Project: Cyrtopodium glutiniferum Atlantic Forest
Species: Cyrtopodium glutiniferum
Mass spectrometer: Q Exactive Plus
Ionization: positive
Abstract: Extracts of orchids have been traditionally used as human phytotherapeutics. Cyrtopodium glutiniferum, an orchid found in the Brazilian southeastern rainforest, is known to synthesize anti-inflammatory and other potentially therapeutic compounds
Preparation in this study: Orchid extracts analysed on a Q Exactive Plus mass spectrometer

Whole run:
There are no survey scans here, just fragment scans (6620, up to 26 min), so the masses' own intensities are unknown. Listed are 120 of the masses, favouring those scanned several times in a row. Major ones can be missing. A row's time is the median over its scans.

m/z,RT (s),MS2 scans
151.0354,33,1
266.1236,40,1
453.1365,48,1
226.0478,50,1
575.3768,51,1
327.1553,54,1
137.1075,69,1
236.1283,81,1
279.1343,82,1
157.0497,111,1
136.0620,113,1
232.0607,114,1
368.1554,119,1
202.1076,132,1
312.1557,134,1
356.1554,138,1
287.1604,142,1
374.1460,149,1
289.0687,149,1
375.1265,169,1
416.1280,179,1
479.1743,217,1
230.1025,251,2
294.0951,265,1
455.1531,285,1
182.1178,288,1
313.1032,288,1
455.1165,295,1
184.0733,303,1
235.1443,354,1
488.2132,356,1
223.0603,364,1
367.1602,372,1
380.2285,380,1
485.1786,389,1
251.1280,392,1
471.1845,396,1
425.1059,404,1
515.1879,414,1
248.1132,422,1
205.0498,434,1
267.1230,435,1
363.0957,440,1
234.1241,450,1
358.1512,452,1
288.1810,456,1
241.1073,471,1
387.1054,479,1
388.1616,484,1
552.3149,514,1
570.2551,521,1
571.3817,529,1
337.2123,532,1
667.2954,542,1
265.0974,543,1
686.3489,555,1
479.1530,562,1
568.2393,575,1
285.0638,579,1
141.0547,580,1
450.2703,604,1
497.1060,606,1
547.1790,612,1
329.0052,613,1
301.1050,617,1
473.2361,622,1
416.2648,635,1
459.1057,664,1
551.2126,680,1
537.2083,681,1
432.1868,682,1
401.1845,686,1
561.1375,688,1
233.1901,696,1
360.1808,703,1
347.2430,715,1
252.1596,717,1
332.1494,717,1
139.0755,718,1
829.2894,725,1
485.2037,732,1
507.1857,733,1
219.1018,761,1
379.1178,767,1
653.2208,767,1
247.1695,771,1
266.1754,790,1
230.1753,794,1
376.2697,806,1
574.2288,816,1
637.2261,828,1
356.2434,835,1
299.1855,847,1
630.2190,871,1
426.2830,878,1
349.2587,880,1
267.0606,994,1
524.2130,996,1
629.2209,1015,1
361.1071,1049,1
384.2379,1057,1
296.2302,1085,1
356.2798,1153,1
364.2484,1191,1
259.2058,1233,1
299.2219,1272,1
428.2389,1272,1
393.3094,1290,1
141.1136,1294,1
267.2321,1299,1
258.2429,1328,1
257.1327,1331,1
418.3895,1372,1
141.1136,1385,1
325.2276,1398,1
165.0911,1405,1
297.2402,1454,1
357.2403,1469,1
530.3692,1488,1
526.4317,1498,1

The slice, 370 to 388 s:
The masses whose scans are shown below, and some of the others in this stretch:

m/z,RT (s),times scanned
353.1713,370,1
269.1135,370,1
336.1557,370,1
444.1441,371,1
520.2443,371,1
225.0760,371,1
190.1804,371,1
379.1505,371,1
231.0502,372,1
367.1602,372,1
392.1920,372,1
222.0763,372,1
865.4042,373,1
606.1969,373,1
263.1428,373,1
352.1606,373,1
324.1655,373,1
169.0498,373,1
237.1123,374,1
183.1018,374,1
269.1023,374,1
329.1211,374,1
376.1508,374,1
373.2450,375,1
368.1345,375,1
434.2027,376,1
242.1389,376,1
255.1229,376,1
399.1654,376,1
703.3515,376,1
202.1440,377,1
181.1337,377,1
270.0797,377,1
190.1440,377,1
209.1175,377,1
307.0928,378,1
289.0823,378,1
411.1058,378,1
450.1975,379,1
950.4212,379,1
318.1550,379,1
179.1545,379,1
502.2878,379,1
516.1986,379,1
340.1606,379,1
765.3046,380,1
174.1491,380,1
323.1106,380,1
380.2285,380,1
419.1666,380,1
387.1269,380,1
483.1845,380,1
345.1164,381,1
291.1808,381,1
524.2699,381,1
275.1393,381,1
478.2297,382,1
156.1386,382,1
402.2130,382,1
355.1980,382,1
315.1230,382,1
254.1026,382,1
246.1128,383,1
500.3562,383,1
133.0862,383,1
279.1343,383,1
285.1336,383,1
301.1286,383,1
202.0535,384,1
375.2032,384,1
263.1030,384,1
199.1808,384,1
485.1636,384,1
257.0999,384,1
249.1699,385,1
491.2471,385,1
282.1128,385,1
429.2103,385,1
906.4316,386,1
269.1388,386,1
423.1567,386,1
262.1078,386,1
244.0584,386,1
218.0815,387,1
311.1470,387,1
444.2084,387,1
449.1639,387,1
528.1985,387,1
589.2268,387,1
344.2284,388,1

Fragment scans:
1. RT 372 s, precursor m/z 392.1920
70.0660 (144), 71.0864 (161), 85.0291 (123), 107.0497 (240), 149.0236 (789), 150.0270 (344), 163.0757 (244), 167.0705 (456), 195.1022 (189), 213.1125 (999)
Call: [M+NH4]+ of C17H26O9; a weak lead is Dihydrosyringin, COc1cc(CCCO)cc(OC)c1OC1OC(CO)C(O)C(O)C1O or something close to it.
Fragment ions:
71.0864 C5H11+
85.0291 C4H5O2+
107.0497 C7H7O+
149.0236 C8H5O3+
163.0757 C10H11O2+
167.0705 C9H11O3+
195.1022 C11H15O3+ (C6H15NO6 lost)
213.1125 C11H17O4+ (C6H13NO5 lost)
Candidates for C17H26O9 [M+NH4]+, with the chance of each:
Dihydrosyringin, COc1cc(CCCO)cc(OC)c1OC1OC(CO)C(O)C(O)C1O 0.34
other 0.66

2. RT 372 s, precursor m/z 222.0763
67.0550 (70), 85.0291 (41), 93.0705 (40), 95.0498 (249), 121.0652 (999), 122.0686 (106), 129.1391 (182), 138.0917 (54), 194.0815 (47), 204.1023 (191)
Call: Composition C11H12NO4+; not identified further.
Fragment ions:
67.0550 C5H7+ (C6H5NO4 lost)
85.0291 C4H5O2+ (C7H7NO2 lost)
93.0705 C7H9+ (C4H3NO4 lost)
95.0498 C6H7O+ (C5H5NO3 lost)
121.0652 C8H9O+ (C3H3NO3 lost)
138.0917 C8H12NO+ (C3O3 lost)
194.0815 C10H12NO3+ (CO lost)

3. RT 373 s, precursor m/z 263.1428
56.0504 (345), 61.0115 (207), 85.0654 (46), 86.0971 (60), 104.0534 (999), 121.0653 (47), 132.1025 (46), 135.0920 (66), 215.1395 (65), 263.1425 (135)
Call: Ion C11H23N2O3S+, likely [M+H]+ of C11H22N2O3S; structure open. Likely class: Carboxylic acids and derivatives.
Fragment ions:
56.0504 C3H6N+
61.0115 C2H5S+
85.0654 C5H9O+ (C6H14N2O2S lost)
86.0971 C5H12N+ (C6H11NO3S lost)
104.0534 C4H10NS+ (C7H13NO3 lost)
121.0653 C8H9O+
132.1025 C6H14NO2+ (C5H9NOS lost)
135.0920 C8H11N2+
215.1395 C10H19N2O3+ (CH4S lost)
263.1425 precursor

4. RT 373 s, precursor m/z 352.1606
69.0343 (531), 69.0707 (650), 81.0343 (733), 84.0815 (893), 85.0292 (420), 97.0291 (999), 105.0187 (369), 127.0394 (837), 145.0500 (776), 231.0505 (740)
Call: Composition C14H26NO9+; not identified further.
Fragment ions:
69.0343 C4H5O+
69.0707 C5H9+
81.0343 C5H5O+
85.0292 C4H5O2+
97.0291 C5H5O2+
105.0187 C3H5O4+
127.0394 C6H7O3+
145.0500 C6H9O4+

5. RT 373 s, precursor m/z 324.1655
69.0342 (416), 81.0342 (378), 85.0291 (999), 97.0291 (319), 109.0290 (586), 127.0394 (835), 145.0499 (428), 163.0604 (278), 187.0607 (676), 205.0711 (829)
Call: Ion C13H26NO8+, likely [M+NH4]+ of C13H22O8; structure open.
Fragment ions:
69.0342 C4H5O+
81.0342 C5H5O+
85.0291 C4H5O2+
97.0291 C5H5O2+
109.0290 C6H5O2+
127.0394 C6H7O3+
145.0499 C6H9O4+ (C7H17NO4 lost)
163.0604 C6H11O5+ (C7H15NO3 lost)
205.0711 C8H13O6+ (C5H13NO2 lost)

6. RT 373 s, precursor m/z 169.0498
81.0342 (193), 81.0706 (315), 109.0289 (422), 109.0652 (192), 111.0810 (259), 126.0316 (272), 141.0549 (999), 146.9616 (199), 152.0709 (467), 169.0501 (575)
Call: Ion C8H9O4+, likely [M+H]+ of C8H8O4; structure open.
Fragment ions:
81.0342 C5H5O+ (C3H4O3 lost)
81.0706 C6H9+ (C2O4 lost)
109.0289 C6H5O2+ (C2H4O2 lost)
126.0316 C6H6O3+•
141.0549 C7H9O3+ (CO lost)
169.0501 precursor
Candidates for C8H8O4 [M+H]+, with the chance of each:
2,6-Dimethoxyquinone, COC1=CC(=O)C=C(OC)C1=O 0.14
2,5-Dimethoxy-1,4-benzoquinone, COC1=CC(=O)C(OC)=CC1=O 0.08
other 0.78

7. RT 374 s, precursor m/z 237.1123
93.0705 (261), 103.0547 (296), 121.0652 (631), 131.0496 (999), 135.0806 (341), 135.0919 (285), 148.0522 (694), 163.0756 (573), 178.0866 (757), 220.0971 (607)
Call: Ion C13H17O4+, likely [M+H]+ of C13H16O4; structure open.
Fragment ions:
93.0705 C7H9+ (C6H8O4 lost)
103.0547 C8H7+ (C5H10O4 lost)
121.0652 C8H9O+ (C5H8O3 lost)
131.0496 C9H7O+ (C4H10O3 lost)
135.0806 C9H11O+ (C4H6O3 lost)
148.0522 C9H8O2+•
163.0756 C10H11O2+ (C3H6O2 lost)

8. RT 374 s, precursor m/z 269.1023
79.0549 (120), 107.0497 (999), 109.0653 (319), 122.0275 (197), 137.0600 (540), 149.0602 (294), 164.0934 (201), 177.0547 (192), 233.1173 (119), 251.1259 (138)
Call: Composition C13H17O6+; not identified further.
Fragment ions:
79.0549 C6H7+ (C7H10O6 lost)
107.0497 C7H7O+ (C6H10O5 lost)
109.0653 C7H9O+ (C6H8O5 lost)
137.0600 C8H9O2+ (C5H8O4 lost)
149.0602 C9H9O2+ (C4H8O4 lost)
177.0547 C10H9O3+ (C3H8O3 lost)

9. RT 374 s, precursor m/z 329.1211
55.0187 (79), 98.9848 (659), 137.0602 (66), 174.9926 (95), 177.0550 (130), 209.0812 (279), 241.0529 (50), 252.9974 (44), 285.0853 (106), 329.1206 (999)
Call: Comes out with scan 5, and the two masses fit one molecule, C13H22O8, as [M+NH4]+ there and [M+Na]+ here. The ion is then C13H22NaO8+.
Fragment ions:
55.0187 C3H3O+
137.0602 C8H9O2+
177.0550 C10H9O3+
209.0812 C11H13O4+
329.1206 precursor

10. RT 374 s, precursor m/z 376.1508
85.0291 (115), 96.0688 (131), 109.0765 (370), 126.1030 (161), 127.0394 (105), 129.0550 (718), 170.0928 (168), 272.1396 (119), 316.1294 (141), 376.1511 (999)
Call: Ion C18H22N3O6+; neutral C18H21N3O6, RDBE 10; structure open.
Fragment ions:
85.0291 C4H5O2+
109.0765 C6H9N2+
126.1030 C6H12N3+
127.0394 C6H7O3+
129.0550 C6H9O3+
170.0928 C7H12N3O2+
272.1396 C15H18N3O2+ (C3H4O4 lost)
376.1511 precursor

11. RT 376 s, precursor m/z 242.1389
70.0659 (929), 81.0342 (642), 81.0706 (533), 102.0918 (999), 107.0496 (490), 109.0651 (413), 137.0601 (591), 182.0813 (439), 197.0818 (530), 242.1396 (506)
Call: Composition C12H20NO4+; not identified further.
Fragment ions:
70.0659 C4H8N+ (C8H12O4 lost)
81.0342 C5H5O+ (C7H15NO3 lost)
81.0706 C6H9+ (C6H11NO4 lost)
102.0918 C5H12NO+ (C7H8O3 lost)
107.0496 C7H7O+ (C5H13NO3 lost)
109.0651 C7H9O+ (C5H11NO3 lost)
137.0601 C8H9O2+ (C4H11NO2 lost)
182.0813 C9H12NO3+ (C3H8O lost)
197.0818 C10H13O4+ (C2H7N lost)
242.1396 precursor

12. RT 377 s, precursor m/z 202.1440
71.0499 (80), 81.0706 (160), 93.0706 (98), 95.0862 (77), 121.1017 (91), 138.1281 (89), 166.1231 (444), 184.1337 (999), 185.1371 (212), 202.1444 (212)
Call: Ion C10H20NO3+, likely [M+H]+ of C10H19NO3; structure open.
Fragment ions:
71.0499 C4H7O+ (C6H13NO2 lost)
81.0706 C6H9+ (C4H11NO3 lost)
93.0706 C7H9+
95.0862 C7H11+ (C3H9NO3 lost)
121.1017 C9H13+
138.1281 C9H16N+ (CH2O2 + H2O lost)
166.1231 C10H16NO+ (2 H2O lost)
184.1337 C10H18NO2+ (H2O lost)
202.1444 precursor
Candidates for C10H19NO3 [M+H]+, with the chance of each:
10-amino-9-oxodecanoic acid, NCC(=O)CCCCCCCC(=O)O 0.10
other 0.90

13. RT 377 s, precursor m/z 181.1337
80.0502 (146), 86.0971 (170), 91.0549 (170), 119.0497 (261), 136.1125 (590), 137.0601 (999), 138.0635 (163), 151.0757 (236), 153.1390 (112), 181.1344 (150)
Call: Tentative composition C10H17N2O+. Some main peaks are unassigned, so the spectrum may be mixed.

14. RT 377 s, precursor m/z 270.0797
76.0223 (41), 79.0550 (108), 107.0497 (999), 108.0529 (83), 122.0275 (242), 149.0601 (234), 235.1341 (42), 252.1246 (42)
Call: Ion C12H16NO4S+, likely [M+H]+ of C12H15NO4S; structure open. Likely class: Carboxylic acids and derivatives.
Fragment ions:
76.0223 C2H6NS+ (C10H10O4 lost)
79.0550 C6H7+ (C6H9NO4S lost)
107.0497 C7H7O+ (C5H9NO3S lost)
122.0275 C3H8NO2S+ (C9H8O2 lost)
149.0601 C9H9O2+ (C3H7NO2S lost)
Candidates for C12H15NO4S [M+H]+, with the chance of each:
NC(CSC(CC(=O)O)c1ccccc1)C(=O)O (in silico) 0.21
other 0.79

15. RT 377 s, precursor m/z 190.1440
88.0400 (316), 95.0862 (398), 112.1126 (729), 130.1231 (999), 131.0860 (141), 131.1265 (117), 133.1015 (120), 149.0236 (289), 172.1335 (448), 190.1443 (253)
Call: Ion C9H20NO3+, likely [M+H]+ of C9H19NO3; structure open. Likely class: Carboxylic acids and derivatives.
Fragment ions:
88.0400 C3H6NO2+ (C6H14O lost)
95.0862 C7H11+
112.1126 C7H14N+ (C2H6O3 lost)
130.1231 C7H16NO+ (C2H4O2 lost)
172.1335 C9H18NO2+ (H2O lost)
190.1443 precursor
Candidates for C9H19NO3 [M+H]+, with the chance of each:
CCCCCC(O)C(N)CC(=O)O (in silico) 0.13
other 0.87

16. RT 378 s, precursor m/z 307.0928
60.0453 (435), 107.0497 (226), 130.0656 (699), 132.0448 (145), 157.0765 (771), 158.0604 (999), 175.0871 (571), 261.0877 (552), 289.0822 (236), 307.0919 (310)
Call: Ion C14H15N2O6+, likely [M+H]+ of C14H14N2O6; structure open.
Fragment ions:
60.0453 C2H6NO+
107.0497 C7H7O+
130.0656 C9H8N+ (C5H7NO6 lost)
132.0448 C8H6NO+ (C6H9NO5 lost)
157.0765 C10H9N2+ (C4H6O6 lost)
158.0604 C10H8NO+ (C4H7NO5 lost)
175.0871 C10H11N2O+ (C4H4O5 lost)
261.0877 C13H13N2O4+ (CH2O2 lost)
289.0822 C14H13N2O5+ (H2O lost)
307.0919 precursor

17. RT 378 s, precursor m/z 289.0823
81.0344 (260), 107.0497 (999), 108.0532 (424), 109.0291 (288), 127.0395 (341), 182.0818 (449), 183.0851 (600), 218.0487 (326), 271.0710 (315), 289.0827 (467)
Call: Ion C14H13N2O5+, likely [M+H]+ of C14H12N2O5; structure open.
Fragment ions:
81.0344 C5H5O+
107.0497 C7H7O+ (C7H6N2O4 lost)
109.0291 C6H5O2+ (C8H8N2O3 lost)
127.0395 C6H7O3+ (C8H6N2O2 lost)
289.0827 precursor

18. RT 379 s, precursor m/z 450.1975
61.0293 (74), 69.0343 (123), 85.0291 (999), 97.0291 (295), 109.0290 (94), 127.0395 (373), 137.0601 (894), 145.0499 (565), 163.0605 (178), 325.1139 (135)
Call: Level 3: related to the [M+NH4]+ ion of 2-(hydroxymethyl)-6-[[3,4,5-trihydroxy-6-(4-prop-2-enylphenoxy)oxan-2-yl]methoxy]oxane-3,4,5-triol, C=CCc1ccc(OC2OC(COC3OC(CO)C(O)C(O)C3O)C(O)C(O)C2O)cc1, with -C2H2 (-26.0157 Da). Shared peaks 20, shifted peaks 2. Ion C19H32NO11+, neutral C19H28O11. The scaffold is a hypothesis.
Fragment ions:
61.0293 C2H5O2+
69.0343 C4H5O+
85.0291 C4H5O2+
97.0291 C5H5O2+
109.0290 C6H5O2+
127.0395 C6H7O3+
145.0499 C6H9O4+
163.0605 C6H11O5+
325.1139 C12H21O10+ (C7H11NO lost)

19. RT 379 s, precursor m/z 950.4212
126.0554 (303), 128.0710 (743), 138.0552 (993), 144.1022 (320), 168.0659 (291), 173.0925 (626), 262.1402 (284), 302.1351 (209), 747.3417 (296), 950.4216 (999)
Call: Ion C39H64N7O20+, likely [M+H]+ of C39H63N7O20; structure open. Likely class: Carboxylic acids and derivatives.
Fragment ions:
126.0554 C6H8NO2+
128.0710 C6H10NO2+
138.0552 C7H8NO2+
144.1022 C7H14NO2+
168.0659 C8H10NO3+
173.0925 C7H13N2O3+
262.1402 C10H20N3O5+
302.1351 C12H20N3O6+
950.4216 precursor
Candidates for C39H63N7O20 [M+H]+, with the chance of each:
Cymbidine A, CC(=O)NC1C(OC2C3COC(O3)C(NC(C)=O)C2OC(C)C(=O)NC(C(=O)NC(CCC(=O)NC(CCCC(N)C(=O)O)C(=O)NC(C)C(=O)O)C(=O)O)C(C)C)OC(CO)C(O)C1O 0.54
other 0.46

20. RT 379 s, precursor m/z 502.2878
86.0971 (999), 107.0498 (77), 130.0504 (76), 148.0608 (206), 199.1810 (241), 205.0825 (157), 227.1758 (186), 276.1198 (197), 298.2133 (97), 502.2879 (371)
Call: Ion C22H40N5O8+, likely [M+H]+ of C22H39N5O8; structure open. Likely class: Polypeptides.
Fragment ions:
86.0971 C5H12N+
107.0498 C7H7O+
130.0504 C5H8NO3+
148.0608 C5H10NO4+
199.1810 C11H23N2O+
205.0825 C7H13N2O5+
227.1758 C12H23N2O2+
276.1198 C10H18N3O6+
298.2133 C15H28N3O3+
502.2879 precursor

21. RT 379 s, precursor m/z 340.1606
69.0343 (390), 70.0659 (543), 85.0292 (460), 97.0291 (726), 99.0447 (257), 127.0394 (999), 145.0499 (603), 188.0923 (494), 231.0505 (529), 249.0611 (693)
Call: Composition C13H26NO9+; not identified further.
Fragment ions:
69.0343 C4H5O+
85.0292 C4H5O2+
97.0291 C5H5O2+
99.0447 C5H7O2+
127.0394 C6H7O3+
145.0499 C6H9O4+ (C7H17NO5 lost)
188.0923 C8H14NO4+ (C5H12O5 lost)

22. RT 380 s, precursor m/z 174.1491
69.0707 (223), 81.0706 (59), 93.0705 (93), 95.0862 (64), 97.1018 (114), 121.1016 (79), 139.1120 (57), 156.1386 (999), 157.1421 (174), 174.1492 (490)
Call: Composition C9H20NO2+; not identified further.
Fragment ions:
69.0707 C5H9+ (C4H11NO2 lost)
81.0706 C6H9+
93.0705 C7H9+
95.0862 C7H11+
97.1018 C7H13+ (C2H7NO2 lost)
121.1016 C9H13+ (2 H2O + NH3 lost)
139.1120 C9H15O+ (H2O + NH3 lost)
156.1386 C9H18NO+ (H2O lost)
174.1492 precursor

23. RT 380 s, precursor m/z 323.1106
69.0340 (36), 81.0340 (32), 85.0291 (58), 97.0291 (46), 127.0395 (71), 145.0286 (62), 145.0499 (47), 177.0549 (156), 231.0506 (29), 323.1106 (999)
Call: Ion C14H20NaO7+, likely [M+Na]+ of C14H20O7; structure open. This ion alone may not settle the call.
Fragment ions:
69.0340 C4H5O+
81.0340 C5H5O+
85.0291 C4H5O2+
97.0291 C5H5O2+
127.0395 C6H7O3+ (C8H13NaO4 lost)
145.0286 C9H5O2+
145.0499 C6H9O4+ (C8H11NaO3 lost)
177.0549 C10H9O3+
231.0506 C9H11O7+ (C5H9Na lost)
323.1106 precursor

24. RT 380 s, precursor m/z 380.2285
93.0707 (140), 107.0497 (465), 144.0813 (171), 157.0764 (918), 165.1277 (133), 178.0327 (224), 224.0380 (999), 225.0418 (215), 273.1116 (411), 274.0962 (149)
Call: Low-mass fragments fit 165.1277 C11H17O+, 157.0764 C10H9N2+, 144.0813 C10H10N+, 107.0497 C7H7O+, 93.0707 C7H9+. Formula: undetermined. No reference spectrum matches.

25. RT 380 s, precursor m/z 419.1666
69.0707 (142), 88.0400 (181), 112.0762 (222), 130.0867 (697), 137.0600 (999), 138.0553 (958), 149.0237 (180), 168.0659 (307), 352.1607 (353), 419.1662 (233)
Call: Formula only (level 4): ion C17H27N2O10+; adduct uncertain.
Fragment ions:
69.0707 C5H9+
88.0400 C3H6NO2+
112.0762 C6H10NO+
130.0867 C6H12NO2+
137.0600 C8H9O2+
138.0553 C7H8NO2+
149.0237 C8H5O3+
168.0659 C8H10NO3+
352.1607 C14H26NO9+ (C3HNO lost)
419.1662 precursor

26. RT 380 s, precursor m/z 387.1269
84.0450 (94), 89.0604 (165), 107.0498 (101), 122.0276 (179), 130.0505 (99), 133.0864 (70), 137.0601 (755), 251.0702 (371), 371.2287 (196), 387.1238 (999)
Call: Low-mass fragments fit 133.0864 C6H13O3+, 130.0505 C5H8NO3+, 107.0498 C7H7O+, 89.0604 C4H9O2+, 84.0450 C4H6NO+. Formula: undetermined. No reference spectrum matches.

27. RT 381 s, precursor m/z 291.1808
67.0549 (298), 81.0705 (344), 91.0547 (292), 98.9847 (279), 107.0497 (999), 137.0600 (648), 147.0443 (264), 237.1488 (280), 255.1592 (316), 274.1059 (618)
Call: Losses from the precursor: 3 H2O to 237.1488. Low-mass fragments fit 91.0547 C7H7+, 81.0705 C6H9+, 67.0549 C5H7+. Formula: undetermined. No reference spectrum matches.

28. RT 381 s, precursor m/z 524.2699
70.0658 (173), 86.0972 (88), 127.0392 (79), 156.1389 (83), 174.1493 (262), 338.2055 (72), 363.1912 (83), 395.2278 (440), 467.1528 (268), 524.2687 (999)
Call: Comes out with scan 20, and the two masses fit one molecule, C22H39N5O8, as [M+H]+ there and [M+Na]+ here. The ion is then C22H39N5NaO8+.
Fragment ions:
70.0658 C4H8N+
86.0972 C5H12N+
127.0392 C6H7O3+
156.1389 C9H18NO+
174.1493 C9H20NO2+
363.1912 C17H28N2NaO5+ (C5H11N3O3 lost)
395.2278 C17H32N4NaO5+ (C5H7NO3 lost)
524.2687 precursor

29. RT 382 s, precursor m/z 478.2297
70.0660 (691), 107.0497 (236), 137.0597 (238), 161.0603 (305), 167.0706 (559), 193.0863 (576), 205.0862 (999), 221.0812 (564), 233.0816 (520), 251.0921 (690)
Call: Low-mass fragments fit 107.0497 C7H7O+. Formula: undetermined. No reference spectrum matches.

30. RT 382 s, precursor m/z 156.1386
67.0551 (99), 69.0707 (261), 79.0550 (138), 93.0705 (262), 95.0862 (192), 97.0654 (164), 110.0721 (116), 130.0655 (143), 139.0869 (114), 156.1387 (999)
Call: Composition C9H18NO+; not identified further.
Fragment ions:
67.0551 C5H7+ (C4H11NO lost)
69.0707 C5H9+ (C4H9NO lost)
79.0550 C6H7+
93.0705 C7H9+
95.0862 C7H11+ (C2H7NO lost)
97.0654 C6H9O+ (C3H9N lost)
156.1387 precursor
Candidates for C9H19NO2 [M+H-H2O]+, with the chance of each:
9-aminononanoic acid, NCCCCCCCCC(=O)O 0.15
other 0.85

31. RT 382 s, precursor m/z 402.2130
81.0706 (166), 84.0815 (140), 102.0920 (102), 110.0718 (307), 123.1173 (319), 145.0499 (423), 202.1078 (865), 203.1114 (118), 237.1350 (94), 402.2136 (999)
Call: Ion C19H32NO8+, likely [M+H]+ of C19H31NO8; structure open.
Fragment ions:
81.0706 C6H9+
84.0815 C5H10N+
102.0920 C5H12NO+
123.1173 C9H15+
145.0499 C6H9O4+
202.1078 C9H16NO4+
237.1350 C10H21O6+ (C9H11NO2 lost)
402.2136 precursor
Candidates for C19H31NO8 [M+H]+, with the chance of each:
CC1(C)CC(OC(=O)CCC(=O)O)CC(C)(C)N1CCOC(=O)CCC(=O)O (in silico) 0.21
other 0.79

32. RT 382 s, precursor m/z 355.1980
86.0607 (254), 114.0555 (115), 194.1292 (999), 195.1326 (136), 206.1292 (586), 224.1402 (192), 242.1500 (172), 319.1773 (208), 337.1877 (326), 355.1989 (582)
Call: Ion C16H27N4O5+, likely [M+H]+ of C16H26N4O5; structure open.
Fragment ions:
86.0607 C4H8NO+
114.0555 C5H8NO2+
194.1292 C10H16N3O+ (C6H11NO4 lost)
206.1292 C11H16N3O+ (C5H11NO4 lost)
224.1402 C11H18N3O2+ (C5H9NO3 lost)
242.1500 C11H20N3O3+ (C5H7NO2 lost)
319.1773 C16H23N4O3+ (2 H2O lost)
337.1877 C16H25N4O4+ (H2O lost)
355.1989 precursor

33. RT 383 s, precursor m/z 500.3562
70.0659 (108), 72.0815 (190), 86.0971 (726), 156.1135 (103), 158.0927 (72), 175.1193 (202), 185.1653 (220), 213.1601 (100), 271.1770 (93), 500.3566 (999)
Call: Composition C23H46N7O5+; not identified further. Likely class: Polypeptides.
Fragment ions:
70.0659 C4H8N+
72.0815 C4H10N+
86.0971 C5H12N+
156.1135 C7H14N3O+
158.0927 C6H12N3O2+
175.1193 C6H15N4O2+
185.1653 C10H21N2O+
213.1601 C11H21N2O2+
271.1770 C12H23N4O3+
500.3566 precursor

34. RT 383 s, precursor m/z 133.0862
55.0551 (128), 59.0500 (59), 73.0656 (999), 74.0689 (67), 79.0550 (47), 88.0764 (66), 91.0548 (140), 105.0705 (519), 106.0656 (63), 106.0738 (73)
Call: Ion C6H13O3+, likely [M+H]+ of C6H12O3; structure open.
Fragment ions:
55.0551 C4H7+ (C2H6O3 lost)
59.0500 C3H7O+ (C3H6O2 lost)
73.0656 C4H9O+ (C2H4O2 lost)
79.0550 C6H7+ (3 H2O lost)

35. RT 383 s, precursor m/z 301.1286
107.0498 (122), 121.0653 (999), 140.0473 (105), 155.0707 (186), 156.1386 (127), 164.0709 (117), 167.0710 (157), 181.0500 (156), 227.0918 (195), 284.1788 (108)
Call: Appears at about the same time as scan 23, and the two masses fit one molecule, C14H20O7, as [M+Na]+ there and [M+H]+ here. That would make the ion C14H21O7+.
Fragment ions:
107.0498 C7H7O+ (C7H14O6 lost)
121.0653 C8H9O+ (C6H12O6 lost)
140.0473 C7H8O3+•
155.0707 C8H11O3+ (C6H10O4 lost)
167.0710 C9H11O3+ (C5H10O4 lost)
181.0500 C9H9O4+ (C5H12O3 lost)
227.0918 C11H15O5+ (C3H6O2 lost)

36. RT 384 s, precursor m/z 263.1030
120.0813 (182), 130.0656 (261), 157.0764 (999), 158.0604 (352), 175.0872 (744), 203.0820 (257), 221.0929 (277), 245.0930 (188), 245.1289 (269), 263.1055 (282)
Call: Ion C13H15N2O4+, likely [M+H]+ of C13H14N2O4; structure open. Likely class: Indoles and derivatives.
Fragment ions:
120.0813 C8H10N+ (C5H5NO4 lost)
130.0656 C9H8N+ (C4H7NO4 lost)
157.0764 C10H9N2+ (C3H6O4 lost)
158.0604 C10H8NO+ (C3H7NO3 lost)
175.0872 C10H11N2O+ (C3H4O3 lost)
203.0820 C11H11N2O2+ (C2H4O2 lost)
221.0929 C11H13N2O3+ (C2H2O lost)
245.0930 C13H13N2O3+ (H2O lost)
263.1055 precursor
Candidates for C13H14N2O4 [M+H]+, with the chance of each:
CC(=O)N1C(C(=O)O)CC2(O)c3ccccc3NC12 0.36
2-acetamido-3-(2-oxo-1,3-dihydroindol-3-yl)propanoic acid, CC(=O)NC(CC1C(=O)Nc2ccccc21)C(=O)O 0.16
other 0.48

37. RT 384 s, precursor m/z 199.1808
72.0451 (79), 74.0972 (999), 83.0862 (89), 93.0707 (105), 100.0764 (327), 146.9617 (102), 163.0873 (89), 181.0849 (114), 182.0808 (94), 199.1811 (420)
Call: Ion C11H23N2O+, likely [M+H]+ of C11H22N2O; structure open. Likely class: Organic carbonic acids and derivatives.
Fragment ions:
72.0451 C3H6NO+ (C8H17N lost)
74.0972 C4H12N+ (C7H11NO lost)
83.0862 C6H11+ (C5H12N2O lost)
93.0707 C7H9+
100.0764 C5H10NO+ (C6H13N lost)
199.1811 precursor
Candidates for C11H22N2O [M+H]+, with the chance of each:
3-cyclohexyl-1,1-diethylurea, CCN(CC)C(=O)NC1CCCCC1 0.16
3-(cyclopentylmethyl)-1,1-diethylurea, CCN(CC)C(=O)NCC1CCCC1 0.05
other 0.79

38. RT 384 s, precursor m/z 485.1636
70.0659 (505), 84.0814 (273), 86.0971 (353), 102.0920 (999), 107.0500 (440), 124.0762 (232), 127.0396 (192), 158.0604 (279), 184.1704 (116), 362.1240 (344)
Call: Low-mass fragments fit 158.0604 C10H8NO+, 127.0396 C6H7O3+, 124.0762 C7H10NO+, 107.0500 C7H7O+, 102.0920 C5H12NO+, 86.0971 C5H12N+, 84.0814 C5H10N+, 70.0659 C4H8N+. Formula: undetermined. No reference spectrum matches.

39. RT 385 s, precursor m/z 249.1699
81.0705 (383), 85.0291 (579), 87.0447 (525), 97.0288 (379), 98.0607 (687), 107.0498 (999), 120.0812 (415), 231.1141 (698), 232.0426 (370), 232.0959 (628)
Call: Low-mass fragments fit 120.0812 C8H10N+, 98.0607 C5H8NO+, 87.0447 C4H7O2+. Formula: undetermined. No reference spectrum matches.

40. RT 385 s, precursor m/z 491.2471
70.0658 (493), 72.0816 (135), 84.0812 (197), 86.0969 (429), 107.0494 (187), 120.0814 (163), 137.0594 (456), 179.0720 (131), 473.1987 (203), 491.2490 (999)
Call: Low-mass fragments fit 120.0814 C8H10N+, 107.0494 C7H7O+, 86.0969 C5H12N+, 84.0812 C5H10N+, 70.0658 C4H8N+. Formula: undetermined. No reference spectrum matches.

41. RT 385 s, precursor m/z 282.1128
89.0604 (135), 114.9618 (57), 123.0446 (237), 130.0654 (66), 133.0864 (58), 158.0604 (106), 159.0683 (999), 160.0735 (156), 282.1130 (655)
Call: Ion C17H16NO3+, likely [M+H]+ of C17H15NO3; structure open.
Fragment ions:
123.0446 C7H7O2+ (C10H9NO lost)
130.0654 C9H8N+ (C8H8O3 lost)
158.0604 C10H8NO+ (C7H8O2 lost)
159.0683 C10H9NO+•
282.1130 precursor

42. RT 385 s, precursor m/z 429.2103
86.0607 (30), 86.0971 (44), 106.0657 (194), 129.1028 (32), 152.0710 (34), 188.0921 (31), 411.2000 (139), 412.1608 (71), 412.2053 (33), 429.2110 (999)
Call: Losses from the precursor: H2O to 411.2000. Low-mass fragments fit 152.0710 C8H10NO2+, 129.1028 C6H13N2O+, 106.0657 C7H8N+, 86.0971 C5H12N+, 86.0607 C4H8NO+. Formula: undetermined. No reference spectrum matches.

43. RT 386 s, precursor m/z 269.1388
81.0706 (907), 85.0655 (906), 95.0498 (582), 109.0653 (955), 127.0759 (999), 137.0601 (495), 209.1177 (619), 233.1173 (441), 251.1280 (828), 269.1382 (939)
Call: Composition C14H21O5+; not identified further.
Fragment ions:
81.0706 C6H9+ (C8H12O5 lost)
85.0655 C5H9O+ (C9H12O4 lost)
95.0498 C6H7O+ (C8H14O4 lost)
109.0653 C7H9O+ (C7H12O4 lost)
127.0759 C7H11O2+ (C7H10O3 lost)
137.0601 C8H9O2+ (C6H12O3 lost)
209.1177 C12H17O3+ (C2H4O2 lost)
233.1173 C14H17O3+ (2 H2O lost)
251.1280 C14H19O4+ (H2O lost)
269.1382 precursor

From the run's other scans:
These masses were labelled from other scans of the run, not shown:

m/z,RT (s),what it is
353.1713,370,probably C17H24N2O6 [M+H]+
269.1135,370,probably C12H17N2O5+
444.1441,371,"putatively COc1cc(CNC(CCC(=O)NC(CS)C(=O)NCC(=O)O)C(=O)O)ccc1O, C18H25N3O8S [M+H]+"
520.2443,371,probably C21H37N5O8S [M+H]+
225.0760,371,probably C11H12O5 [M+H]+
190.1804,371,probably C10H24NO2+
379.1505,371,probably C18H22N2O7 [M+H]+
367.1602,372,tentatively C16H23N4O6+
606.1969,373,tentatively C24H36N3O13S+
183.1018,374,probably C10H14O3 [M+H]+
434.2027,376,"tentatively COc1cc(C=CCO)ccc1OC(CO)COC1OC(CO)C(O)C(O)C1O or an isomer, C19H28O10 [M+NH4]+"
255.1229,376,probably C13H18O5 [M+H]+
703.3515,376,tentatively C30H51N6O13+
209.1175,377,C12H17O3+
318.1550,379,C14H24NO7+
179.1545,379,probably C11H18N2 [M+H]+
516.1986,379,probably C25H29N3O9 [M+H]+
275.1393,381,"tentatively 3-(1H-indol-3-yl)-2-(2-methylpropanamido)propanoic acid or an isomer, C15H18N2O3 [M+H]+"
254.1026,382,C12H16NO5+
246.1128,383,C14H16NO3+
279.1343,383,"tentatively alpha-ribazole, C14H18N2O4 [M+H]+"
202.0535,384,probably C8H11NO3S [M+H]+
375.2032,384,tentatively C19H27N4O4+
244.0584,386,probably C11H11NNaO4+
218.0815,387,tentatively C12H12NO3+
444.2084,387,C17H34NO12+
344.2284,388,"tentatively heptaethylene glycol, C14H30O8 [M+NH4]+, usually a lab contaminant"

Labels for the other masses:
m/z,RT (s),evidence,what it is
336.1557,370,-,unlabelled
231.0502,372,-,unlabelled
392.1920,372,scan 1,"tentatively Dihydrosyringin or an isomer, C17H26O9 [M+NH4]+"
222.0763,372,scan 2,C11H12NO4+
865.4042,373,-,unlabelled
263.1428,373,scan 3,probably C11H22N2O3S [M+H]+
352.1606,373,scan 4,C14H26NO9+
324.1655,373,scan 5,probably C13H22O8 [M+NH4]+
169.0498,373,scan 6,probably C8H8O4 [M+H]+
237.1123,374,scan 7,probably C13H16O4 [M+H]+
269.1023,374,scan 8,C13H17O6+
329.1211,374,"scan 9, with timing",probably [M+Na]+ of the molecule that gives 324.1655 (C13H22O8)
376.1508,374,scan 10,C18H22N3O6+
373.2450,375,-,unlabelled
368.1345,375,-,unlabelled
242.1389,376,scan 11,C12H20NO4+
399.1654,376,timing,probably [M+H-H2O]+ of the molecule that gives 434.2027 (tentatively COc1cc(C=CCO)ccc1OC(CO)COC1OC(CO)C(O)C(O)C1O or an isomer)
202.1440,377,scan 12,probably C10H19NO3 [M+H]+
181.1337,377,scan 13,tentatively C10H17N2O+ (the spectrum may be mixed)
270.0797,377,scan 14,probably C12H15NO4S [M+H]+
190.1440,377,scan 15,probably C9H19NO3 [M+H]+
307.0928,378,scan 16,probably C14H14N2O6 [M+H]+
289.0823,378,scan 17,probably C14H12N2O5 [M+H]+
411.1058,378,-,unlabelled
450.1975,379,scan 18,probably C19H28O11 [M+NH4]+
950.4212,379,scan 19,probably C39H63N7O20 [M+H]+
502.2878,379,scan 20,probably C22H39N5O8 [M+H]+
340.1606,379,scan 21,C13H26NO9+
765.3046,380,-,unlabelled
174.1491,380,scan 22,C9H20NO2+
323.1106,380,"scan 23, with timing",probably [M+Na]+ of the molecule that gives 301.1286 (C14H20O7)
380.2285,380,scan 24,unlabelled
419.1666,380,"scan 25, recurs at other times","C17H27N2O10+ (perhaps background, or a peak's tail)"
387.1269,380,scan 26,unlabelled
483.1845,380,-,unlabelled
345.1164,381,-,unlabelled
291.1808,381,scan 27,unlabelled
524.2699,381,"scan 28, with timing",probably [M+Na]+ of the molecule that gives 502.2878 (C22H39N5O8)
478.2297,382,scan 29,unlabelled
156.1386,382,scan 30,C9H18NO+
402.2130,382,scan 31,probably C19H31NO8 [M+H]+
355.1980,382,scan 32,probably C16H26N4O5 [M+H]+
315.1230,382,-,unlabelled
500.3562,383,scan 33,C23H46N7O5+
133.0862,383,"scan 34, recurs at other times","probably C6H12O3 [M+H]+ (perhaps background, or a peak's tail)"
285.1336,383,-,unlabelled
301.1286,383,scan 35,probably C14H20O7 [M+H]+
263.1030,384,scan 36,probably C13H14N2O4 [M+H]+
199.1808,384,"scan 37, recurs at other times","probably C11H22N2O [M+H]+ (perhaps background, or a peak's tail)"
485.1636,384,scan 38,unlabelled
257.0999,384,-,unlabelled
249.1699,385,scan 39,unlabelled
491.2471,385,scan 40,unlabelled
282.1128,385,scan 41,probably C17H15NO3 [M+H]+
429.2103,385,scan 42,unlabelled
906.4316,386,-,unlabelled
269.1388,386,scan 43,C14H21O5+
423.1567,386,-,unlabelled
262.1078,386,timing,probably [M+H-NH3]+ of the molecule that gives 279.1343 (tentatively alpha-ribazole)
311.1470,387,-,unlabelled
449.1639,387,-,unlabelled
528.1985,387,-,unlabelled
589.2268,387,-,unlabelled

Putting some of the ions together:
- At 373 s, 2 masses probably come from one molecule, C13H22O8: 324.1655 [M+NH4]+ and 329.1211 [M+Na]+.
- At 376 s, 2 masses probably come from one molecule, tentatively COc1cc(C=CCO)ccc1OC(CO)COC1OC(CO)C(O)C(O)C1O or an isomer (C19H28O10): 434.2027 [M+NH4]+ and 399.1654 [M+H-H2O]+.
- At 379 s, 2 masses probably come from one molecule, C22H39N5O8: 502.2878 [M+H]+ and 524.2699 [M+Na]+.
- At 383 s, 2 masses probably come from one molecule, tentatively alpha-ribazole (C14H18N2O4): 279.1343 [M+H]+ and 262.1078 [M+H-NH3]+.
- At 383 s, 2 masses probably come from one molecule, C14H20O7: 301.1286 [M+H]+ and 323.1106 [M+Na]+.